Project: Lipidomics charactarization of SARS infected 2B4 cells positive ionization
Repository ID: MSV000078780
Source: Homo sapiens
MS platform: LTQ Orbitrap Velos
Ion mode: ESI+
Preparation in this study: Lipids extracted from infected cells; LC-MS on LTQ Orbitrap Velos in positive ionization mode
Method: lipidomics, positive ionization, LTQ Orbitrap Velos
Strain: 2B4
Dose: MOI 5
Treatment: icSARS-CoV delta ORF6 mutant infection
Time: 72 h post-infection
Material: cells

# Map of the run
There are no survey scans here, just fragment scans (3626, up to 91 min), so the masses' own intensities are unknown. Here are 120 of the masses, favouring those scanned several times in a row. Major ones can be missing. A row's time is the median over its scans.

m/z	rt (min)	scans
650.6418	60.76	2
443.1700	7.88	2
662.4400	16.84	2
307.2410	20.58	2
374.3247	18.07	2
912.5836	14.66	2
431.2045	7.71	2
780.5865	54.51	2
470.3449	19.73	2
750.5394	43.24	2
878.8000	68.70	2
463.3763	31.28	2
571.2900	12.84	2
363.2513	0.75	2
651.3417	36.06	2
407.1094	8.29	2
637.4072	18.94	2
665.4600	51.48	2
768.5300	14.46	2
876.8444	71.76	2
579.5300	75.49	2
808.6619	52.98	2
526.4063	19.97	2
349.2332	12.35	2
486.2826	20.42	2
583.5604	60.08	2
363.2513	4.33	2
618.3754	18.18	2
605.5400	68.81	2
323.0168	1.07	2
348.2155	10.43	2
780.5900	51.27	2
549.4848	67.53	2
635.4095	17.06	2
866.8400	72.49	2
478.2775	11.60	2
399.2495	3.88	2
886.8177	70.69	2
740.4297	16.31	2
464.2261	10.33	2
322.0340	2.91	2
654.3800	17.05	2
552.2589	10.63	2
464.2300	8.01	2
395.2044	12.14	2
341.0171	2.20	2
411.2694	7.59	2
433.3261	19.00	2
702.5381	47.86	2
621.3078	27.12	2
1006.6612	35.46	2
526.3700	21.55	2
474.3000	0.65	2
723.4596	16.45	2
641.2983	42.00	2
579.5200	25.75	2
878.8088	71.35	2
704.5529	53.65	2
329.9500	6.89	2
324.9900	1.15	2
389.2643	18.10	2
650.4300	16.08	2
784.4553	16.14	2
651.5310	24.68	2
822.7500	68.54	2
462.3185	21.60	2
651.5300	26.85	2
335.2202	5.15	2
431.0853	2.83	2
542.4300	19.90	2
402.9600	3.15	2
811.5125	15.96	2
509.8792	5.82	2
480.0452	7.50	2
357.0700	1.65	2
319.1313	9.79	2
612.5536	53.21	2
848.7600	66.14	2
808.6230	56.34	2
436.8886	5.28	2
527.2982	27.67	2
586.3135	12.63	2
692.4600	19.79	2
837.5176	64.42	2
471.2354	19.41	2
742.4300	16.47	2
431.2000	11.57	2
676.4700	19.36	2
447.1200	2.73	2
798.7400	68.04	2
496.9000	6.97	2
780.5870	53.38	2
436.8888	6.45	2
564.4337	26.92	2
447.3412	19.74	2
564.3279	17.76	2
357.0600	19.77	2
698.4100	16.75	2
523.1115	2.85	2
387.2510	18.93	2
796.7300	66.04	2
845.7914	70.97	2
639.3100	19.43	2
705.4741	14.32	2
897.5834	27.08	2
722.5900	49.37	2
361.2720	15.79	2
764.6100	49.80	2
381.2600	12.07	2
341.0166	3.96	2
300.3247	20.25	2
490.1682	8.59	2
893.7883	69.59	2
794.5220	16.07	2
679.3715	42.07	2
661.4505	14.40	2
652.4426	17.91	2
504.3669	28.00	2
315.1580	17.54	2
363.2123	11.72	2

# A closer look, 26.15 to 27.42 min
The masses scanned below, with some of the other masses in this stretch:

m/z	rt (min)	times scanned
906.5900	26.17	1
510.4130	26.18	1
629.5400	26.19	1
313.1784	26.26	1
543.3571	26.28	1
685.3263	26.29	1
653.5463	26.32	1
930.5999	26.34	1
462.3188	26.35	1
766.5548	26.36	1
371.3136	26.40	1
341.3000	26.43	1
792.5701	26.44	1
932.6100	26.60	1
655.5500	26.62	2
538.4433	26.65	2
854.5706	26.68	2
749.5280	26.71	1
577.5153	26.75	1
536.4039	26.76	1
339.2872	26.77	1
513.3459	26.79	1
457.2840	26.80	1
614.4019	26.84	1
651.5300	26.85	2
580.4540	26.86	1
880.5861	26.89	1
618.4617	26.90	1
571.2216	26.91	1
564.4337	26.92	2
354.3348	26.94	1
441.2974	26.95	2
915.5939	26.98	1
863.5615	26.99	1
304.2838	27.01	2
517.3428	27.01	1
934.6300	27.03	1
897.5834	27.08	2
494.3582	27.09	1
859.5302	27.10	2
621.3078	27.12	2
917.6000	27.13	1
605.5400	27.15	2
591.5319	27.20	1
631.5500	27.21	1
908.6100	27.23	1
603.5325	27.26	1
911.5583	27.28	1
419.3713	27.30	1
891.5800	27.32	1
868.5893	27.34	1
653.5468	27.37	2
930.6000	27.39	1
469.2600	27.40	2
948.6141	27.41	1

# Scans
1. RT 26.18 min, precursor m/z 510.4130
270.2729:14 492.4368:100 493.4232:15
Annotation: Best ion formula, uncertain: C30H56NO5+. A better scan would help confirm this. Much of the strong signal is not assigned to this ion.

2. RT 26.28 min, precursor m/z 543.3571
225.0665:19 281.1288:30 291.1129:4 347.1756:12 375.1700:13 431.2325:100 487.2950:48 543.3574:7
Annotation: C33H52O4P+; most likely C33H51O4P as [M+H]+. No structure assigned.

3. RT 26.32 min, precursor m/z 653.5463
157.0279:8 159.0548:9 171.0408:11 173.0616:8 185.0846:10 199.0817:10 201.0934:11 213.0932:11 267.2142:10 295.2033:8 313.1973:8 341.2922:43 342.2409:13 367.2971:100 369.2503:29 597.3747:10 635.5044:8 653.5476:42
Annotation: The ion is C43H73O4+. A better scan would help confirm this.

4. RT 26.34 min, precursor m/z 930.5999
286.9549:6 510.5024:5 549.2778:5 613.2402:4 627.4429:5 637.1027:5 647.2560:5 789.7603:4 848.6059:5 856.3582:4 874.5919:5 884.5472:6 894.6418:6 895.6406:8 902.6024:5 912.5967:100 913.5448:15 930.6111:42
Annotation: Best ion formula, uncertain: C49H89NO13P+. This ion alone may not settle the call.

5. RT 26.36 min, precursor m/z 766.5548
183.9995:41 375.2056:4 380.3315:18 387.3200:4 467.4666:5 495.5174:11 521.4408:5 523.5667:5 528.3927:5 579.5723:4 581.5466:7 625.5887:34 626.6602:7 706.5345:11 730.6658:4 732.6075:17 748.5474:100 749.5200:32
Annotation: Best ion formula, uncertain: C40H81NO10P+. A better scan would help confirm this.

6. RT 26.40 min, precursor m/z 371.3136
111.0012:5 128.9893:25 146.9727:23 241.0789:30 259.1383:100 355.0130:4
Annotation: The ion is C22H43O4+. A better scan would help confirm this. Much of the strong signal is not assigned to this ion.

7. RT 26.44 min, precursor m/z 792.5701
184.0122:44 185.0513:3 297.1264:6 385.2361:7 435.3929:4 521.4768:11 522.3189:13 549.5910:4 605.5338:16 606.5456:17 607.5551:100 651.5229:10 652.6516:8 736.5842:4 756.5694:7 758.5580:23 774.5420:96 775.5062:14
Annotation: Lipid PS 36:0 (C42H82NO10P, [M+H]+); chains and positions are not fixed.

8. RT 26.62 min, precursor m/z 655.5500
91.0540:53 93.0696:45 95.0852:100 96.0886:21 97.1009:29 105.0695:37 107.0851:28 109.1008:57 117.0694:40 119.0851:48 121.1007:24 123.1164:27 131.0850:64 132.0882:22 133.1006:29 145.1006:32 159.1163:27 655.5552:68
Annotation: Low-mass fragments fit 131.0850 C10H11+, 119.0851 C9H11+, 109.1008 C8H13+, 95.0852 C7H11+, 91.0540 C7H7+.

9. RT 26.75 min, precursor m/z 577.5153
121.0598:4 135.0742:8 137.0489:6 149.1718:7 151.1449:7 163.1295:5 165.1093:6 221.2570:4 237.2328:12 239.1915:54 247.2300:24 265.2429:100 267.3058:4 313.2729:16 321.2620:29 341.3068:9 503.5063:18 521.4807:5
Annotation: Best ion formula, uncertain: C37H69O4+. A better scan would help confirm this.

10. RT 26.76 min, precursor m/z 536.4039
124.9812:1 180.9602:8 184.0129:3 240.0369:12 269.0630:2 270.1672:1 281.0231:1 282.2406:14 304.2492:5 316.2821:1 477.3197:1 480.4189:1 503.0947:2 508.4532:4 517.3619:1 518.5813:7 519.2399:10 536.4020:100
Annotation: The ion is C28H59NO6P+. A better scan would help confirm this.

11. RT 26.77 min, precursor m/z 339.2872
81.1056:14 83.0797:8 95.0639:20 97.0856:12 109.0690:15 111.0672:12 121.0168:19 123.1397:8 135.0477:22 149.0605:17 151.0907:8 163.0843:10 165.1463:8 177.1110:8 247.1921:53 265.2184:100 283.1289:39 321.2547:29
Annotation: Best ion formula, uncertain: C21H39O3+. A better scan would help confirm this.

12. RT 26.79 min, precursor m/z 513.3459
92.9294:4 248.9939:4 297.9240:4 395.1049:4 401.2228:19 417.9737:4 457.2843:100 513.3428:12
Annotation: Best ion formula, uncertain: C32H50O3P+. A better scan would help confirm this.
Chance of each structure for C32H49O3P [M+H]+: CC(C)COp1oc2c(C(C)(C)C)cc(C(C)(C)C)cc2c2cc(C(C)(C)C)cc(C(C)(C)C)c2o1, p=0.08; CCCCOp1oc2c(C(C)(C)C)cc(C(C)(C)C)cc2c2cc(C(C)(C)C)cc(C(C)(C)C)c2o1 (in silico), p=0.05; none of these, p=0.87

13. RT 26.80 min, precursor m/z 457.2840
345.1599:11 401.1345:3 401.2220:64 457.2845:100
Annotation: Best ion formula, uncertain: C28H42O3P+. A better scan would help confirm this.
Chance of each structure for C28H41O3P [M+H]+: CC(C)(C)c1cc(C(C)(C)C)c2op(O)oc3c(C(C)(C)C)cc(C(C)(C)C)cc3c2c1, p=0.17; none of these, p=0.83

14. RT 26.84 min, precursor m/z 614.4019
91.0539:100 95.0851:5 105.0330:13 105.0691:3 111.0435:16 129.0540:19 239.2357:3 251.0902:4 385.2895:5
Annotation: C36H56NO7+; most likely C36H52O7 as [M+NH4]+. No structure assigned.

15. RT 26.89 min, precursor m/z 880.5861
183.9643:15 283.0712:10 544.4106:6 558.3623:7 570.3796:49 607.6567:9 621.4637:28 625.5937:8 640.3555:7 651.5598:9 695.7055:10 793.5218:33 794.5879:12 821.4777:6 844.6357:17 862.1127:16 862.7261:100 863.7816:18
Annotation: Best ion formula, uncertain: C45H87NO13P+.

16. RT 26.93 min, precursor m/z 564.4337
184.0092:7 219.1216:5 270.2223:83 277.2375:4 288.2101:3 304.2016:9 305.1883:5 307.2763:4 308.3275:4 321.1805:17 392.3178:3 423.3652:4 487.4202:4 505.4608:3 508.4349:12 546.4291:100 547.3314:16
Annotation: Best ion formula, uncertain: C32H58N3O5+.

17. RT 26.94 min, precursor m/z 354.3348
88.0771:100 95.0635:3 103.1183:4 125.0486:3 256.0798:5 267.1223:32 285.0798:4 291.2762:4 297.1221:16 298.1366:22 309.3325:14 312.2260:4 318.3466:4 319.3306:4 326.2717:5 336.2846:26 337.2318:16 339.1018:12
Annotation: Best ion formula, uncertain: C22H44NO2+. A better scan would help confirm this.

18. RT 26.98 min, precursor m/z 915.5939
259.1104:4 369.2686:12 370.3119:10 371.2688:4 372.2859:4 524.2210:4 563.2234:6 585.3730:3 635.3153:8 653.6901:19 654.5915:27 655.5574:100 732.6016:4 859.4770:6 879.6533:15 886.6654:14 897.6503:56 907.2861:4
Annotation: Tentatively the lipid PI 40:4 (C49H87O13P, [M+H]+). A better scan would help confirm this.

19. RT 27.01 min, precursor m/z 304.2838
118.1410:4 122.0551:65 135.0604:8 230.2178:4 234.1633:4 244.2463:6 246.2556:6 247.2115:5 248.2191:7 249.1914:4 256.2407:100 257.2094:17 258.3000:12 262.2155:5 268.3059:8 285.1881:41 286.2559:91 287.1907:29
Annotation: The ion is C17H38NO3+. A better scan would help confirm this. Much of the strong signal is not assigned to this ion.

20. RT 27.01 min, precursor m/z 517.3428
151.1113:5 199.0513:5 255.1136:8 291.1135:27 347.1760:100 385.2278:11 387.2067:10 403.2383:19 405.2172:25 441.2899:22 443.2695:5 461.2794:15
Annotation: Best ion formula, uncertain: C31H50O4P+.

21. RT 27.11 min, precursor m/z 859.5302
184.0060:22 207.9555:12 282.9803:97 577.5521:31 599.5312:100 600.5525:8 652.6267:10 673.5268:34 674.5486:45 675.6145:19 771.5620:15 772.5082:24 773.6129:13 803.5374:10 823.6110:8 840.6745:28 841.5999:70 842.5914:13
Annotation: Best ion formula, uncertain: C43H81NaO13P+. A better scan would help confirm this.

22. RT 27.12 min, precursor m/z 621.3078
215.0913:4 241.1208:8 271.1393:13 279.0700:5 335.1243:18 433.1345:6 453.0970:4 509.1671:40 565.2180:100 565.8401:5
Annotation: The ion is C33H51O7P2+. A better scan would help confirm this. Much of the strong signal is not assigned to this ion.

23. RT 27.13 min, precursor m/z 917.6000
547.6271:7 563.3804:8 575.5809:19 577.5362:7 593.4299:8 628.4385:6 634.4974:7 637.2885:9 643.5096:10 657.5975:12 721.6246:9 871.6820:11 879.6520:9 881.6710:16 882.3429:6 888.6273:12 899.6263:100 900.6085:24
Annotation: Best ion formula, uncertain: C49H88O13P+. What was isolated is the M+2 isotope of that ion.

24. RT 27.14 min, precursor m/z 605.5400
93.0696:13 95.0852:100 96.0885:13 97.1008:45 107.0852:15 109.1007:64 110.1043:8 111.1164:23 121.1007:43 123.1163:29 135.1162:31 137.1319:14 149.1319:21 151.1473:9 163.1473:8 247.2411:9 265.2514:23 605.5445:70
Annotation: Low-mass fragments fit 135.1162 C10H15+, 121.1007 C9H13+, 109.1007 C8H13+, 97.1008 C7H13+, 95.0852 C7H11+.

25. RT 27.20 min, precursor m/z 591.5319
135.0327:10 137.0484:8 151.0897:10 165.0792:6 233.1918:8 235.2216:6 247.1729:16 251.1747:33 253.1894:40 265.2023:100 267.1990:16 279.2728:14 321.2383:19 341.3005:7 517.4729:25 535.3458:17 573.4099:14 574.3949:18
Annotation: The ion is C38H71O4+. A better scan would help confirm this.

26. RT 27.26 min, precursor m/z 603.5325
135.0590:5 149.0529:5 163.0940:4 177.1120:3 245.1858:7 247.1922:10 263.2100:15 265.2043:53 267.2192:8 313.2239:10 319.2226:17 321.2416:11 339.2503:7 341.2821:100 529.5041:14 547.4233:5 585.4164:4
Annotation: Best ion formula, uncertain: C39H71O4+. A better scan would help confirm this. Much of the strong signal is not assigned to this ion.

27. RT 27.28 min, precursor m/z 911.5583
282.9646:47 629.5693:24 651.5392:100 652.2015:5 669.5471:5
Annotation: Probably PI 38:3, C47H85O13P, as [M+Na]+. A better scan would help confirm this.

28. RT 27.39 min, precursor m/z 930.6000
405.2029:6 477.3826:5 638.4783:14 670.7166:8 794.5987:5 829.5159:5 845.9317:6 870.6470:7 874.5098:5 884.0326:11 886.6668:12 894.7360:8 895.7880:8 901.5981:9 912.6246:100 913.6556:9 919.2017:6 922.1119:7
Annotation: Best ion formula, uncertain: C49H89NO13P+. This ion alone may not settle the call. Much of the strong signal is not assigned to this ion.

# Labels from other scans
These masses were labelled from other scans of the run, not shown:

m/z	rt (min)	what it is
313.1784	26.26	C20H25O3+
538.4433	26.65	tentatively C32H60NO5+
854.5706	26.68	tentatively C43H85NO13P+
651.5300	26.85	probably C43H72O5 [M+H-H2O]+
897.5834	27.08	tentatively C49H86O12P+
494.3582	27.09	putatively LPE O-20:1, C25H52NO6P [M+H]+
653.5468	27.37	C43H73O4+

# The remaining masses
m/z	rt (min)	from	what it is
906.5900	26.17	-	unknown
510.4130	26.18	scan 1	tentatively C30H56NO5+ (the spectrum may be mixed)
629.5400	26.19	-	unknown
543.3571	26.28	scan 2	probably C33H51O4P [M+H]+
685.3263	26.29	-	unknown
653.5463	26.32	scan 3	probably C43H73O4+
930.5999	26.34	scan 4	tentatively C49H89NO13P+
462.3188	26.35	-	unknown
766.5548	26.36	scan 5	tentatively C40H81NO10P+
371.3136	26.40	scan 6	probably C22H43O4+ (the spectrum may be mixed)
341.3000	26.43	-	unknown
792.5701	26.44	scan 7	PS 36:0, C42H82NO10P [M+H]+
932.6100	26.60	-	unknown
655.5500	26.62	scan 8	unknown
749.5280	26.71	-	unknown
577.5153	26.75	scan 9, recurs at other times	tentatively C37H69O4+ (perhaps background, or a peak's tail)
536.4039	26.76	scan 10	probably C28H59NO6P+
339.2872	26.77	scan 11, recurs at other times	tentatively C21H39O3+ (perhaps background, or a peak's tail)
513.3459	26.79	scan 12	tentatively C32H50O3P+
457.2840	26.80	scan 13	tentatively C28H42O3P+
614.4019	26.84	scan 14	probably C36H52O7 [M+NH4]+
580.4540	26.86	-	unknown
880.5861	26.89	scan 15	tentatively C45H87NO13P+
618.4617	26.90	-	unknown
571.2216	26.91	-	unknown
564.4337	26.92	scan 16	tentatively C32H58N3O5+
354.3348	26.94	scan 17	tentatively C22H44NO2+
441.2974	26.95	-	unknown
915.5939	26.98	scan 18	tentatively PI 40:4, C49H87O13P [M+H]+
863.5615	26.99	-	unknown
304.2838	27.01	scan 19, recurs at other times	probably C17H38NO3+ (the spectrum may be mixed) (perhaps background, or a peak's tail)
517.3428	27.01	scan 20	tentatively C31H50O4P+
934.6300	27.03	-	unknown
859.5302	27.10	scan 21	tentatively C43H81NaO13P+
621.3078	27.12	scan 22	probably C33H51O7P2+ (the spectrum may be mixed)
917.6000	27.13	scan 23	perhaps an isotope peak of C49H88O13P+
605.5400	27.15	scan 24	unknown
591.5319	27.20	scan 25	probably C38H71O4+
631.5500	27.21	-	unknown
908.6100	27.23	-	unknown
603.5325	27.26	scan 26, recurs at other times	tentatively C39H71O4+ (the spectrum may be mixed) (perhaps background, or a peak's tail)
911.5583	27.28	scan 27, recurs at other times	likely PI 38:3, C47H85O13P [M+Na]+ (perhaps background, or a peak's tail)
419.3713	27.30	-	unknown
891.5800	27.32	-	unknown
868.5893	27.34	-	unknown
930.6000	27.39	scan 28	tentatively C49H89NO13P+ (the spectrum may be mixed)
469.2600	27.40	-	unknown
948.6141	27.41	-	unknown